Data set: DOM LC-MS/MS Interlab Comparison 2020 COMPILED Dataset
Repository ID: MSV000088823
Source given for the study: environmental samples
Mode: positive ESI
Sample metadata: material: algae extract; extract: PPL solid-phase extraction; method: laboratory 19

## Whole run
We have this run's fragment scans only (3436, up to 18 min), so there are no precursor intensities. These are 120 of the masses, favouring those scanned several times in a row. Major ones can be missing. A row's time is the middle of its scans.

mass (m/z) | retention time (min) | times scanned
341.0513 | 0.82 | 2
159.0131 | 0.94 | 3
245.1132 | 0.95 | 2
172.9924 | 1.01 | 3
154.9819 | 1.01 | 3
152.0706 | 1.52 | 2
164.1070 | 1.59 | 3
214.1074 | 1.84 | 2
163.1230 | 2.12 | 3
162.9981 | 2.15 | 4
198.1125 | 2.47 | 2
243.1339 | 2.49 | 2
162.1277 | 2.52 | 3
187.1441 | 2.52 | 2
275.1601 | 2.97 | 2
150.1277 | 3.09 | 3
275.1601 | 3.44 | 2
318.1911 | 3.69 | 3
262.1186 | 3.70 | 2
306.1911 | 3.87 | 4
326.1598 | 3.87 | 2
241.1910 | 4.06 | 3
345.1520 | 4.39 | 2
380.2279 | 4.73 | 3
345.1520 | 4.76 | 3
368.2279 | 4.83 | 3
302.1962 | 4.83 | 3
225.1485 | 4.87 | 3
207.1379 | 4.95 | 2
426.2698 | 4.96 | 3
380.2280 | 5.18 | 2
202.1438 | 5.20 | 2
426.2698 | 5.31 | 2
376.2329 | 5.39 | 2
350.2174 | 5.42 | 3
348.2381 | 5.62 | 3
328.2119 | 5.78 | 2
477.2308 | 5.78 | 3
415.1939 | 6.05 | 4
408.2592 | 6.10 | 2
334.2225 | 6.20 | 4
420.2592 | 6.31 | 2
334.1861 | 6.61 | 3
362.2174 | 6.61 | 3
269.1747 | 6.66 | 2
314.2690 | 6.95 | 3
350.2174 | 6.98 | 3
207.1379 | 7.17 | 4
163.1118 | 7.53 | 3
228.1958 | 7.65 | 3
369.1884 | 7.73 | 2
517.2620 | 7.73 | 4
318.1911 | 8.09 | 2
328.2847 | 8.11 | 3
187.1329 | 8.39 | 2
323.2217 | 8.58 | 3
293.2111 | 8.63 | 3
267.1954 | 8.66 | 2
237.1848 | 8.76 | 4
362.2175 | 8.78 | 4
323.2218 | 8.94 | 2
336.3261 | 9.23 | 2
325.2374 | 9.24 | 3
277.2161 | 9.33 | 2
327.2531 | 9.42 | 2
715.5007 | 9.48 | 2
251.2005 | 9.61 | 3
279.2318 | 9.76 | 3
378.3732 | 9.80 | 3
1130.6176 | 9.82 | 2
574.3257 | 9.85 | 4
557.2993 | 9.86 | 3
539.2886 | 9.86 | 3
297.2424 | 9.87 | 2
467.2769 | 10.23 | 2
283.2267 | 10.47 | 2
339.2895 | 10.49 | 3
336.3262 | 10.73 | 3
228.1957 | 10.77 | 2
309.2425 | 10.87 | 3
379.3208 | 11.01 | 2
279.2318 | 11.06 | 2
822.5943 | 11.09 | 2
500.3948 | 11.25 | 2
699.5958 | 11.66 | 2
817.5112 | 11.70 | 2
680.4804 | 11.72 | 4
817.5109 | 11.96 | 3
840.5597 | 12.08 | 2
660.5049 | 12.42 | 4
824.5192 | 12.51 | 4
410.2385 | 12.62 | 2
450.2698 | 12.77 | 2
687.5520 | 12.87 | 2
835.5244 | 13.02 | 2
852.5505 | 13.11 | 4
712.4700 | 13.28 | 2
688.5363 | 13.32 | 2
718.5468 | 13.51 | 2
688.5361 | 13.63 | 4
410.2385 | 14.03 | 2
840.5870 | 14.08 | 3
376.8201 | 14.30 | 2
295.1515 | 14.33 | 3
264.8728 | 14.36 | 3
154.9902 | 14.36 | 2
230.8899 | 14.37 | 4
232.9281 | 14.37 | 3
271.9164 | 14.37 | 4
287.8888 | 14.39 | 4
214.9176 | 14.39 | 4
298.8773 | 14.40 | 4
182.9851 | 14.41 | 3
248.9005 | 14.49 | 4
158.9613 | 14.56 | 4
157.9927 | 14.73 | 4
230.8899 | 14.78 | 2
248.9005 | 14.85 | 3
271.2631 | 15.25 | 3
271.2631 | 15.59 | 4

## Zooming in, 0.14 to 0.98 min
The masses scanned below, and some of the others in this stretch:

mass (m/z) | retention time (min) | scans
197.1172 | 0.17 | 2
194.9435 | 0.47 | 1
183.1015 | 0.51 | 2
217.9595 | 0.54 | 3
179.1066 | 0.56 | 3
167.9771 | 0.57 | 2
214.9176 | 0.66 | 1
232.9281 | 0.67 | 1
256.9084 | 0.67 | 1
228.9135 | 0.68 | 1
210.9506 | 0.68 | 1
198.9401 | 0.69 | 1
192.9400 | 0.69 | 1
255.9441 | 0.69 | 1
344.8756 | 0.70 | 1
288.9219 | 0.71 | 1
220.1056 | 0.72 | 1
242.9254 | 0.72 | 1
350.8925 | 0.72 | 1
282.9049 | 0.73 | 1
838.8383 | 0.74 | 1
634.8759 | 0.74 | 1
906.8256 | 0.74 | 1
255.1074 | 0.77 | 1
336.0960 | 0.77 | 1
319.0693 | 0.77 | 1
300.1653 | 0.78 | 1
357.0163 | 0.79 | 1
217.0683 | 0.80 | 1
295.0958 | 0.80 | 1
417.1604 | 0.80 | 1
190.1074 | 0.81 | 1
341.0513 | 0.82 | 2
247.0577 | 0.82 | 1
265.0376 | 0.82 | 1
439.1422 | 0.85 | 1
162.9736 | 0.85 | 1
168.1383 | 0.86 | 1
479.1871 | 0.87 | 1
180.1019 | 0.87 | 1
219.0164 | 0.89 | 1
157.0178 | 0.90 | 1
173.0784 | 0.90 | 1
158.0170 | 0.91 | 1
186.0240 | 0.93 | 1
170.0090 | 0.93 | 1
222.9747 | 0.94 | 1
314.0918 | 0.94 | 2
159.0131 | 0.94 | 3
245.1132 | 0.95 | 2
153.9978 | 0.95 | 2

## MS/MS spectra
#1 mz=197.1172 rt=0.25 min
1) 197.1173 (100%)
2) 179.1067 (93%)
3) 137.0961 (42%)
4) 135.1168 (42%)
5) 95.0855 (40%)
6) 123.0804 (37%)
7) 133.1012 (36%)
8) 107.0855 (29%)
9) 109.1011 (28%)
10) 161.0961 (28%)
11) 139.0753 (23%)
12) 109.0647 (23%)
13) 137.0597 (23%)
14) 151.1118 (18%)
[M+H]+ of C11H16O3; a weak lead is Loliolide, CC1(C)CC(O)CC2(C)OC(=O)C=C12 or something close to it. (p = 0.69). Likely class: Benzofurans.
Ranked candidates for C11H16O3 [M+H]+:
  Loliolide, CC1(C)CC(O)CC2(C)OC(=O)C=C12: 0.34
  not listed: 0.66
Peak assignments:
  197.1173 C11H17O3+ precursor
  179.1067 C11H15O2+ loss of H2O
  161.0961 C11H13O+ loss of 2 H2O
  151.1118 C10H15O+ loss of CH2O2
  139.0753 C8H11O2+ loss of C3H6O
  137.0597 C8H9O2+ loss of C3H8O
  135.1168 C10H15+ loss of CH2O3
  133.1012 C10H13+ loss of CH2O2 + H2O
  109.1011 C8H13+ loss of C3H4O3
  109.0647 C7H9O+ loss of C4H8O2
  107.0855 C8H11+ loss of C3H6O3
  95.0855 C7H11+

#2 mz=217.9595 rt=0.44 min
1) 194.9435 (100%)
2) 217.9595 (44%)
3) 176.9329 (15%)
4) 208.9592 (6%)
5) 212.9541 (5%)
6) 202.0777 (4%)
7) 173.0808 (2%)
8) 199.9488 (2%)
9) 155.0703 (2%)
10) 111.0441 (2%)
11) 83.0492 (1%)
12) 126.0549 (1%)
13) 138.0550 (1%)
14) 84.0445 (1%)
Reads as salt cluster ion (C4H7NO3NaK2+). (p = 0.97)

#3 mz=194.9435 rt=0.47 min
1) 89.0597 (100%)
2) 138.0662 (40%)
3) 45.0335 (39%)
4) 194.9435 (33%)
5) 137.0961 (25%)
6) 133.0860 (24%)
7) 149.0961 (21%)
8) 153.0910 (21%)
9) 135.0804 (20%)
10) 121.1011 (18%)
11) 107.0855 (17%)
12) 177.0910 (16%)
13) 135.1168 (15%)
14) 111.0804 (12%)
Not annotated.

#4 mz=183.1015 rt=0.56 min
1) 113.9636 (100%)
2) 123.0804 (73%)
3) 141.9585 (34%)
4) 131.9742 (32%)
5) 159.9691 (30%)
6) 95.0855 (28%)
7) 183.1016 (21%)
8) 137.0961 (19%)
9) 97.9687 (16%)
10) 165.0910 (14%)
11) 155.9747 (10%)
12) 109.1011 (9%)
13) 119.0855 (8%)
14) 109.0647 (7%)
The ion is C10H15O3+. This scan alone may not settle the call. Some main peaks are unassigned, so the spectrum may be mixed.

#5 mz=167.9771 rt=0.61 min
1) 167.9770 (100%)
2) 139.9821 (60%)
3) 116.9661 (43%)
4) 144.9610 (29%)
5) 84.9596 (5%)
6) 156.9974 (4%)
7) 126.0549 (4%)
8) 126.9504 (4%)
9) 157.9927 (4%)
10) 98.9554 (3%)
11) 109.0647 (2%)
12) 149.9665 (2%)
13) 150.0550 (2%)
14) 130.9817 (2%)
Losses from the precursor: CO to 139.9821.

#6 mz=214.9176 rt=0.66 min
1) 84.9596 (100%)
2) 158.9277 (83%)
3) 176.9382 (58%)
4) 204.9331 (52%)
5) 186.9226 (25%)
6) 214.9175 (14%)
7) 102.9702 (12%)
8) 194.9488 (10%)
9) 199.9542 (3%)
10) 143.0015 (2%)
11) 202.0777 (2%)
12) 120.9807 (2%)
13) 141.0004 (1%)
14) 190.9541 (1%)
Reads as inorganic or metal-containing ion. (p = 0.80)

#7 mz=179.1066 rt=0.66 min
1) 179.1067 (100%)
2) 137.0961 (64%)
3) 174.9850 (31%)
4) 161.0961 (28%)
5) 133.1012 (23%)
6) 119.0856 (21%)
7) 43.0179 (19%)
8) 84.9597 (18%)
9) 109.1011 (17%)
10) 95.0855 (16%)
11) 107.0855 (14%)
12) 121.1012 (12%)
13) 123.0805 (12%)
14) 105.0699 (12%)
C11H15O2+; most likely C11H14O2 as [M+H]+. No structure assigned. (p = 0.77).
Ranked candidates for C11H14O2 [M+H]+:
  3-acetyl-2,4,4-trimethylcyclohexa-2,5-dien-1-one, CC(=O)C1=C(C)C(=O)C=CC1(C)C: 0.16
  2,6-dimethyl-6-(2-oxopropyl)cyclohexa-2,4-dien-1-one, CC(=O)CC1(C)C=CC=C(C)C1=O: 0.10
  5-acetyl-4,6,6-trimethylcyclohexa-2,4-dien-1-one, CC(=O)C1=C(C)C=CC(=O)C1(C)C: 0.07
  not listed: 0.67
Peak assignments:
  179.1067 C11H15O2+ precursor
  161.0961 C11H13O+ loss of H2O
  133.1012 C10H13+ loss of CH2O2
  119.0856 C9H11+ loss of C2H4O2
  109.1011 C8H13+ loss of C3H2O2
  107.0855 C8H11+ loss of C3H4O2
  105.0699 C8H9+ loss of C3H6O2
  95.0855 C7H11+ loss of C4H4O2
  43.0179 C2H3O+

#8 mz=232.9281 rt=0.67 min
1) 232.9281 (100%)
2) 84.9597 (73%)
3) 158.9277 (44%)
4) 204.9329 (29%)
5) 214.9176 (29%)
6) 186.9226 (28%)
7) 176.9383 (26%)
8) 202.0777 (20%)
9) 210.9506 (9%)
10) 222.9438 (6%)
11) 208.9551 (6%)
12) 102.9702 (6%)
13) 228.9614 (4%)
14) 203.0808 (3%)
Reads as inorganic or metal-containing ion. (p = 0.80)

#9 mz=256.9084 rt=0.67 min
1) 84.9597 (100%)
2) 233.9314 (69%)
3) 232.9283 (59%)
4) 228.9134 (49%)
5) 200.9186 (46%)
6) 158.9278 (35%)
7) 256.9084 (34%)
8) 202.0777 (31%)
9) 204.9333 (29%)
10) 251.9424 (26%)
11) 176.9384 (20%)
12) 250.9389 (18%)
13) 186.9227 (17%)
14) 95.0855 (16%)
Reads as inorganic or metal-containing ion. (p = 0.80)

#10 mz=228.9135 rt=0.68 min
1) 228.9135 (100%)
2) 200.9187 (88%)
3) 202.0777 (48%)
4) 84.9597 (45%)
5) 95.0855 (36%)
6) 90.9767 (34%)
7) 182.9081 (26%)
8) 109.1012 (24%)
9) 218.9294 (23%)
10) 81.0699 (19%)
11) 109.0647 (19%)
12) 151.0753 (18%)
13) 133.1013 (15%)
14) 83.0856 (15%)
Losses from the precursor: CO to 200.9187, CH2O2 to 182.9081.

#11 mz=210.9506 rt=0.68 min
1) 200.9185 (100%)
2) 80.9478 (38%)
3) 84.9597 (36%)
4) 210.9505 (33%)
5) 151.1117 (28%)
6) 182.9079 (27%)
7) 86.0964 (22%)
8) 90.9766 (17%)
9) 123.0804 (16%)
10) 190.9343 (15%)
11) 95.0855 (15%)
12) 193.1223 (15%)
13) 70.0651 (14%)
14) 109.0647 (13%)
Unassigned.

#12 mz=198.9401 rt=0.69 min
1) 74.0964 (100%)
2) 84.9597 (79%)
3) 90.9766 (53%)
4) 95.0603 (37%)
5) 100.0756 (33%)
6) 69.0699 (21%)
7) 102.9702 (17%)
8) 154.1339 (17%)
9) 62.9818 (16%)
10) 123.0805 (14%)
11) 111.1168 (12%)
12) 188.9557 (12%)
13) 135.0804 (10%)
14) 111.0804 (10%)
Reads as inorganic or metal-containing ion. This scan alone may not settle the call. (p = 0.78)

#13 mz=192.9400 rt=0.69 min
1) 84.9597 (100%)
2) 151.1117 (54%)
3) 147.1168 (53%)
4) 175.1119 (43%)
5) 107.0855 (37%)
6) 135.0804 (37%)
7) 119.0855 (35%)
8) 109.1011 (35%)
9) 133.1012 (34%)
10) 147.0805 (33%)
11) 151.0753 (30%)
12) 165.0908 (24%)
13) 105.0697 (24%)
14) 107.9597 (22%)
No annotation.

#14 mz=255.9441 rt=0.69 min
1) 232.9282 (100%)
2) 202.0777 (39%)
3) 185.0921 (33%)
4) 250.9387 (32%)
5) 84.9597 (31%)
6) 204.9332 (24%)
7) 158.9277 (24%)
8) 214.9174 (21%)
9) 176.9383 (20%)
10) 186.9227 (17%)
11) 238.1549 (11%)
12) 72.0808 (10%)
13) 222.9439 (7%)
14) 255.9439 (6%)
Reads as inorganic or metal-containing ion. (p = 0.80)

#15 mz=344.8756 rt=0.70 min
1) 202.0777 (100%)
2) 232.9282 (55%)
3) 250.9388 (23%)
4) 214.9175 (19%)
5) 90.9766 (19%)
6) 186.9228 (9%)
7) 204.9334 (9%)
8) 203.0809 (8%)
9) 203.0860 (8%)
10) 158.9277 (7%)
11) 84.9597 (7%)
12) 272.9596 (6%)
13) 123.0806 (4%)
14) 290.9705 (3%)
Reads as inorganic or metal-containing ion. (p = 0.80)

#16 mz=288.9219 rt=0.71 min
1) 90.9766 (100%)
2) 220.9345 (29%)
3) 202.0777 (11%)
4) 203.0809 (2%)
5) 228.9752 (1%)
Reads as inorganic or metal-containing ion. (p = 0.65)

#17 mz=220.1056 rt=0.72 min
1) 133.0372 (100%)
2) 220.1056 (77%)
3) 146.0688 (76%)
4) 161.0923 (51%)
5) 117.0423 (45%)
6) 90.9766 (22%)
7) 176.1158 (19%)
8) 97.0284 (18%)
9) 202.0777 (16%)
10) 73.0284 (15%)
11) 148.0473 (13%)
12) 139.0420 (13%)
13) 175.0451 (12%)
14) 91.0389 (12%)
Tentatively Hercynine, C[N+](C)(C)C(Cc1cnc[nH]1)C(=O)[O-] (C9H15N3O2, [M+Na]+). (p = 0.52). Likely class: Carboxylic acids and derivatives.
Ranked candidates for C9H15N3O2 [M+Na]+:
  Hercynine, C[N+](C)(C)C(Cc1cnc[nH]1)C(=O)[O-]: 0.52
  not listed: 0.48
Peak assignments:
  220.1056 C9H15N3NaO2+ precursor
  176.1158 C8H15N3Na+ loss of CO2
  148.0473 C5H7N3NaO+ loss of C4H8O
  146.0688 C6H9N3Na+ loss of C3H6O2
  133.0372 C5H6N2NaO+ loss of C4H9NO
  117.0423 C5H6N2Na+
  97.0284 C5H5O2+
  73.0284 C3H5O2+

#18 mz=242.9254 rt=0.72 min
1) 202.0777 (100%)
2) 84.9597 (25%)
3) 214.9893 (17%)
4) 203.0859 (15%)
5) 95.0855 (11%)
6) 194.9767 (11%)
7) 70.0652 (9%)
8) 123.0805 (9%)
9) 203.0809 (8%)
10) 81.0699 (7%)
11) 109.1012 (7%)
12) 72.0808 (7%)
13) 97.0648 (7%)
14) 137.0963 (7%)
No confident match or formula.

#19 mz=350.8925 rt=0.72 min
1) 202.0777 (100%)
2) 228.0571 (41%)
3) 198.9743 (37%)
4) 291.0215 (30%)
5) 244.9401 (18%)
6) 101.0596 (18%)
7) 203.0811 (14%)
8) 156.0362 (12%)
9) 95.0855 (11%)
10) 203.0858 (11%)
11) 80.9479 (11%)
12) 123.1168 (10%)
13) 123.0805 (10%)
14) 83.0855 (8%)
Reads as inorganic or metal-containing ion. This scan alone may not settle the call. (p = 0.78)

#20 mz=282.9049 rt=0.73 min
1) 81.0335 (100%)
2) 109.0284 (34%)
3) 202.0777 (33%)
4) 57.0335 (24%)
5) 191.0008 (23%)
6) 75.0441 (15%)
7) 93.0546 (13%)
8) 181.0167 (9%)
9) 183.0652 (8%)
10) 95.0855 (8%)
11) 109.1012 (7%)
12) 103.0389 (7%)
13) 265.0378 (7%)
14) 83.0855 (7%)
Reads as inorganic or metal-containing ion. This scan alone may not settle the call. (p = 0.78)

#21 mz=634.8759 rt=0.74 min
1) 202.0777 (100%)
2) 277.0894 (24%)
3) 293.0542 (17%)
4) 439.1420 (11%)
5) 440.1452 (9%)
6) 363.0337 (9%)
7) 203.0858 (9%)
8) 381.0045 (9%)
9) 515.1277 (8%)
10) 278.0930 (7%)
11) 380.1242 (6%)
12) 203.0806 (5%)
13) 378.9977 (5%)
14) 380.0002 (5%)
Reads as salt cluster ion. This scan alone may not settle the call. (p = 0.78)

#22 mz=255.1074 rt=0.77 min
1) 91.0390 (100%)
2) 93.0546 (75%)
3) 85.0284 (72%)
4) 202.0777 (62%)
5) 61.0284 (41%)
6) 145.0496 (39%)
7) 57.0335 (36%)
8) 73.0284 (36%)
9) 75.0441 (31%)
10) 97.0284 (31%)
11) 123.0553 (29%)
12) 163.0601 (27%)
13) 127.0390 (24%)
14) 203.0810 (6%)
C9H19O8+; most likely C9H18O8 as [M+H]+. No structure assigned. (p = 0.98). Likely class: Glycerolipids.
Ranked candidates for C9H18O8 [M+H]+:
  OCC(O)COC1OC(CO)C(O)C(O)C1O: 0.45
  2-(alpha-galactosyl)glycerol, OCC(CO)OC1OC(CO)C(O)C(O)C1O: 0.22
  OCC(CO)OC1(O)COC(CO)C(O)C1O: 0.05
  not listed: 0.28
Peak assignments:
  163.0601 C6H11O5+ loss of C3H8O3
  145.0496 C6H9O4+
  127.0390 C6H7O3+
  97.0284 C5H5O2+
  93.0546 C3H9O3+
  91.0390 C3H7O3+
  85.0284 C4H5O2+
  75.0441 C3H7O2+
  73.0284 C3H5O2+
  61.0284 C2H5O2+
  57.0335 C3H5O+

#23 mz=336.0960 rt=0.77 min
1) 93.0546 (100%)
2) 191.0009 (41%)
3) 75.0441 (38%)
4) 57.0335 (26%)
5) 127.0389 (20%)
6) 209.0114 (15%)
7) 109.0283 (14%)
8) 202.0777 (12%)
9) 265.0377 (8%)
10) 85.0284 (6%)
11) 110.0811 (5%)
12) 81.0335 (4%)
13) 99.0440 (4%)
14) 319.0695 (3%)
[M+NH4]+ of C9H18O10S; a weak lead is O=S(=O)(O)CC1OC(OCC(O)CO)C(O)C(O)C1O or something close to it. (p = 0.52). Likely class: Glycerolipids.
Peak assignments:
  265.0377 C9H13O7S+
  209.0114 C6H9O6S+
  191.0009 C6H7O5S+
  127.0389 C6H7O3+
  109.0283 C6H5O2+
  93.0546 C3H9O3+
  85.0284 C4H5O2+
  75.0441 C3H7O2+
  57.0335 C3H5O+

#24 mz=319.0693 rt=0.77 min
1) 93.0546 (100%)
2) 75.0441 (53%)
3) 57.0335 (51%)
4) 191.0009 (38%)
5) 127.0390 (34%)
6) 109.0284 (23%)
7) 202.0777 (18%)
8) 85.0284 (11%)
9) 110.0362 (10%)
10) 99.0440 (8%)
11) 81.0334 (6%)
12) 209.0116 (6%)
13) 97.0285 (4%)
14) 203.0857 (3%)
Elutes with scan 23, and the two masses fit one molecule, C9H18O10S, as [M+NH4]+ there and [M+H]+ here. [M+H]+ of C9H18O10S; a weak lead is O=S(=O)(O)CC1OC(OCC(O)CO)C(O)C(O)C1O or something close to it. (p = 0.52). Likely class: Glycerolipids.
Ranked candidates for C9H18O10S [M+H]+:
  O=S(=O)(O)CC1OC(OCC(O)CO)C(O)C(O)C1O: 0.42
  O=S(=O)(O)CC1OC(OC(CO)CO)C(O)C(O)C1O: 0.12
  not listed: 0.46
Peak assignments:
  209.0116 C6H9O6S+
  191.0009 C6H7O5S+
  127.0390 C6H7O3+
  110.0362 C6H6O2+•
  109.0284 C6H5O2+
  99.0440 C5H7O2+
  97.0285 C5H5O2+
  93.0546 C3H9O3+
  85.0284 C4H5O2+
  81.0334 C5H5O+
  75.0441 C3H7O2+
  57.0335 C3H5O+

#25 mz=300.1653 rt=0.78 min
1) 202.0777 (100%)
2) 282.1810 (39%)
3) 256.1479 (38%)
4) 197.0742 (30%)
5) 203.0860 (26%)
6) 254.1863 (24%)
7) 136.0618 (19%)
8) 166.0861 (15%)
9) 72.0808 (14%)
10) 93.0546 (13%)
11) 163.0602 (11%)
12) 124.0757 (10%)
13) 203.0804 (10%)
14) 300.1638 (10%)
Ion formula probably C11H26NO8+. This spectrum alone may not be enough to confirm it.

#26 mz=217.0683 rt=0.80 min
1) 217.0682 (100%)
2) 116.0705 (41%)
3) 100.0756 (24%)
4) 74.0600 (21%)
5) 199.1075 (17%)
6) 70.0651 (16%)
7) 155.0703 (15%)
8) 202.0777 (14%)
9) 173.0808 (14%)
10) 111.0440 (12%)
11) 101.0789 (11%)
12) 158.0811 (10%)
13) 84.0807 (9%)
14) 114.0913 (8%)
Fragments with one fitting formula: 74.0600 C3H8NO+, 70.0651 C4H8N+.

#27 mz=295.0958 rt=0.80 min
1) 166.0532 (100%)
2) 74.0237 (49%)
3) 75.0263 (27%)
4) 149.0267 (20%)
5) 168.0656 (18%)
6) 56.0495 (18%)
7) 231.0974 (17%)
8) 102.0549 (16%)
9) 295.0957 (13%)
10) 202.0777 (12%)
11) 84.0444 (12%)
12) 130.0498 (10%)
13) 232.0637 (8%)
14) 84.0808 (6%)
Tentatively gamma-Glutamyl-methionine sulfoxide, C[S+]([O-])CCC(NC(=O)CCC(N)C(=O)O)C(=O)O (C10H18N2O6S, [M+H]+). (p = 0.54). Likely class: Carboxylic acids and derivatives.
Ranked candidates for C10H18N2O6S [M+H]+:
  gamma-Glutamyl-methionine sulfoxide, C[S+]([O-])CCC(NC(=O)CCC(N)C(=O)O)C(=O)O: 0.54
  C[S+]([O-])CCC(NC(=O)C(N)CCC(=O)O)C(=O)O: 0.04
  not listed: 0.42
Peak assignments:
  295.0957 C10H19N2O6S+ precursor
  232.0637 C9H14NO4S+ loss of CH5NO2
  231.0974 C9H15N2O5+ loss of CH4OS
  168.0656 C8H10NO3+
  166.0532 C5H12NO3S+
  149.0267 C5H9O3S+
  130.0498 C5H8NO3+
  102.0549 C4H8NO2+
  84.0808 C5H10N+
  84.0444 C4H6NO+
  75.0263 C3H7S+
  74.0237 C2H4NO2+
  56.0495 C3H6N+

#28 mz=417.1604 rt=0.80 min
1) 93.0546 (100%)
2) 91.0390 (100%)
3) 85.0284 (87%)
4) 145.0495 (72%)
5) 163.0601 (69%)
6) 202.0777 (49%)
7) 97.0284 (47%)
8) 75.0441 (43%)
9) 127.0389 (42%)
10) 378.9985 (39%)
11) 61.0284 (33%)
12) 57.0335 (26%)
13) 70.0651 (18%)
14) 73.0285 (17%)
Losses from the precursor: C12H20O10 to 93.0546. Fragments with one fitting formula: 163.0601 C6H11O5+, 145.0495 C6H9O4+, 127.0389 C6H7O3+, 97.0284 C5H5O2+, 93.0546 C3H9O3+, 91.0390 C3H7O3+, 85.0284 C4H5O2+, 75.0441 C3H7O2+, 73.0285 C3H5O2+, 70.0651 C4H8N+, 61.0284 C2H5O2+, 57.0335 C3H5O+.

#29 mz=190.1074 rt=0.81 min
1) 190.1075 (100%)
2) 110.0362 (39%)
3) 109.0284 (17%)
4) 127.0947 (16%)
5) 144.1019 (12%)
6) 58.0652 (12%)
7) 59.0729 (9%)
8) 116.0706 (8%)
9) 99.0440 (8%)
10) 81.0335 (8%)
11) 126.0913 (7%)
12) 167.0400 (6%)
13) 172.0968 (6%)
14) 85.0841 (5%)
The ion is C8H16NO4+. (p = 0.96).
Peak assignments:
  190.1075 C8H16NO4+ precursor
  172.0968 C8H14NO3+ loss of H2O
  144.1019 C7H14NO2+ loss of CH2O2
  126.0913 C7H12NO+ loss of CH2O2 + H2O
  116.0706 C5H10NO2+ loss of C3H6O2
  110.0362 C6H6O2+•
  109.0284 C6H5O2+
  99.0440 C5H7O2+ loss of C3H9NO2
  81.0335 C5H5O+
  58.0652 C3H8N+

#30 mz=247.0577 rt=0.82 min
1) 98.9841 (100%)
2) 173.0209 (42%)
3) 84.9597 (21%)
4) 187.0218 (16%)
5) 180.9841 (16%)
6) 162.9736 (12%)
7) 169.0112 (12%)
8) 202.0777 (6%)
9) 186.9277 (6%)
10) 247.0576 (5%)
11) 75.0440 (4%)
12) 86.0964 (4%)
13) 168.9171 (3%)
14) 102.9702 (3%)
Ion formula probably C11H12NaO5+. Another ion of the same compound would help confirm this. (p = 0.90).
Peak assignments:
  247.0576 C11H12NaO5+ precursor
  173.0209 C8H6NaO3+ loss of C3H6O2
  169.0112 C5H6NaO5+ loss of C6H6
  75.0440 C3H7O2+

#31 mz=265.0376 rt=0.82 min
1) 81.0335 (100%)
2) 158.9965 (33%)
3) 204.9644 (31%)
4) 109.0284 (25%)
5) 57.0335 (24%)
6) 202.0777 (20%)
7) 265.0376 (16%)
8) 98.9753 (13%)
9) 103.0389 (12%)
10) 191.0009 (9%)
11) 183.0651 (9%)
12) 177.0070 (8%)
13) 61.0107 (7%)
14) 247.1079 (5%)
Fragments with one fitting formula: 109.0284 C6H5O2+, 103.0389 C4H7O3+, 81.0335 C5H5O+, 57.0335 C3H5O+.

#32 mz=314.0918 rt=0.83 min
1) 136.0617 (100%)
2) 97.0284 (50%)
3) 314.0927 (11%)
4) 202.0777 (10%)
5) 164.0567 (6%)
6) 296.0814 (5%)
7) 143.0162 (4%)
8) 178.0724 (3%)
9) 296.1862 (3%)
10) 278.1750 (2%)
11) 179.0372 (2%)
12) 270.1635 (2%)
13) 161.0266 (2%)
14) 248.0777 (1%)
C11H15N5O4S, [M+H]+: 5'-Deoxy-5'-(methylsulfinyl)adenosine or an isomer (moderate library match). CS(=O)CC1OC(n2cnc3c(N)ncnc32)C(O)C1O. Belongs to Nucleosides, nucleotides, and analogues / 5'-deoxyribonucleosides.
Peak assignments:
  314.0927 C11H16N5O4S+ precursor
  178.0724 C7H8N5O+
  164.0567 C6H6N5O+
  143.0162 C6H7O2S+
  136.0617 C5H6N5+
  97.0284 C5H5O2+

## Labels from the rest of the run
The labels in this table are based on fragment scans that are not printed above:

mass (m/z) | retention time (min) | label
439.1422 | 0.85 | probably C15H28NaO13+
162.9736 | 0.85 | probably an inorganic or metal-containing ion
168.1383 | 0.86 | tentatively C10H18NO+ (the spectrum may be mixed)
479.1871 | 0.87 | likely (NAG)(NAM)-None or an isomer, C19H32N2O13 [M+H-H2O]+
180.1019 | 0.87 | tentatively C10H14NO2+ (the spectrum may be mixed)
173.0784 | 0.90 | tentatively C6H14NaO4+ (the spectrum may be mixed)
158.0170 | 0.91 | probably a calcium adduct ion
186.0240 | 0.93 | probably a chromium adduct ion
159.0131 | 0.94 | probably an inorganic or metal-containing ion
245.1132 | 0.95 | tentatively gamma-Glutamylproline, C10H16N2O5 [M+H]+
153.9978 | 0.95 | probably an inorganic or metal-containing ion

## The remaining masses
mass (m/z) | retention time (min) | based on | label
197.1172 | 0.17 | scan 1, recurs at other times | tentatively Loliolide or an isomer, C11H16O3 [M+H]+ (perhaps background, or a peak's tail)
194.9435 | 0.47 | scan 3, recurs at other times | not assigned (perhaps background, or a peak's tail)
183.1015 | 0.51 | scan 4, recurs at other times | probably C10H15O3+ (the spectrum may be mixed) (perhaps background, or a peak's tail)
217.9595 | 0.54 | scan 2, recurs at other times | probably a salt cluster ion (perhaps background, or a peak's tail)
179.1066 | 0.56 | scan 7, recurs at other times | probably C11H14O2 [M+H]+ (perhaps background, or a peak's tail)
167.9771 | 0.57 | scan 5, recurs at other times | not assigned (perhaps background, or a peak's tail)
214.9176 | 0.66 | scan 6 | probably an inorganic or metal-containing ion
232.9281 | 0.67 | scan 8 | probably an inorganic or metal-containing ion
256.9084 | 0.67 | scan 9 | probably an inorganic or metal-containing ion
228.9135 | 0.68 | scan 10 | not assigned
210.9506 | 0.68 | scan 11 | not assigned
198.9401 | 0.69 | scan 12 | probably an inorganic or metal-containing ion
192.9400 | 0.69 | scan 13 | not assigned
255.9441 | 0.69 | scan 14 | probably an inorganic or metal-containing ion
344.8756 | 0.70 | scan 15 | probably an inorganic or metal-containing ion
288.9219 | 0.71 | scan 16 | probably an inorganic or metal-containing ion
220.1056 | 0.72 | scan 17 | tentatively Hercynine, C9H15N3O2 [M+Na]+
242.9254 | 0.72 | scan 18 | not assigned
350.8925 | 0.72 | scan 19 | probably an inorganic or metal-containing ion
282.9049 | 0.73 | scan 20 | probably an inorganic or metal-containing ion
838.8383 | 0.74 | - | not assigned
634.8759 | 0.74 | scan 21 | probably a salt cluster ion
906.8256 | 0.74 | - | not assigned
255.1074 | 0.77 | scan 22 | probably C9H18O8 [M+H]+
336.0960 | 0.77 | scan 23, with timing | probably [M+NH4]+ of the molecule that gives 319.0693 (tentatively O=S(=O)(O)CC1OC(OCC(O)CO)C(O)C(O)C1O or an isomer)
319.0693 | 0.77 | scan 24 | tentatively O=S(=O)(O)CC1OC(OCC(O)CO)C(O)C(O)C1O or an isomer, C9H18O10S [M+H]+
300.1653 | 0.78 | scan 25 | tentatively C11H26NO8+
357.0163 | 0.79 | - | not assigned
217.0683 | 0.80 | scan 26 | not assigned
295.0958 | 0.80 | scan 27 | tentatively gamma-Glutamyl-methionine sulfoxide, C10H18N2O6S [M+H]+
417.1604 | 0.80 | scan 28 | not assigned
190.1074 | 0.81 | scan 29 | C8H16NO4+
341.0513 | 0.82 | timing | probably [M+Na]+ of the molecule that gives 319.0693 (tentatively O=S(=O)(O)CC1OC(OCC(O)CO)C(O)C(O)C1O or an isomer)
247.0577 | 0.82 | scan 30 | tentatively C11H12NaO5+
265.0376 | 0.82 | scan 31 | not assigned
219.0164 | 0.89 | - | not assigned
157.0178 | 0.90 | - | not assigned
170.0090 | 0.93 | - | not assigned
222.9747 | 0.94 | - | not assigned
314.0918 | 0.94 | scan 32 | tentatively 5'-Deoxy-5'-(methylsulfinyl)adenosine or an isomer, C11H15N5O4S [M+H]+

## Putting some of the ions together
- At 0.77 min, 3 masses probably come from one molecule, tentatively O=S(=O)(O)CC1OC(OCC(O)CO)C(O)C(O)C1O or an isomer (C9H18O10S): 319.0693 [M+H]+, 341.0513 [M+Na]+ and 336.0960 [M+NH4]+.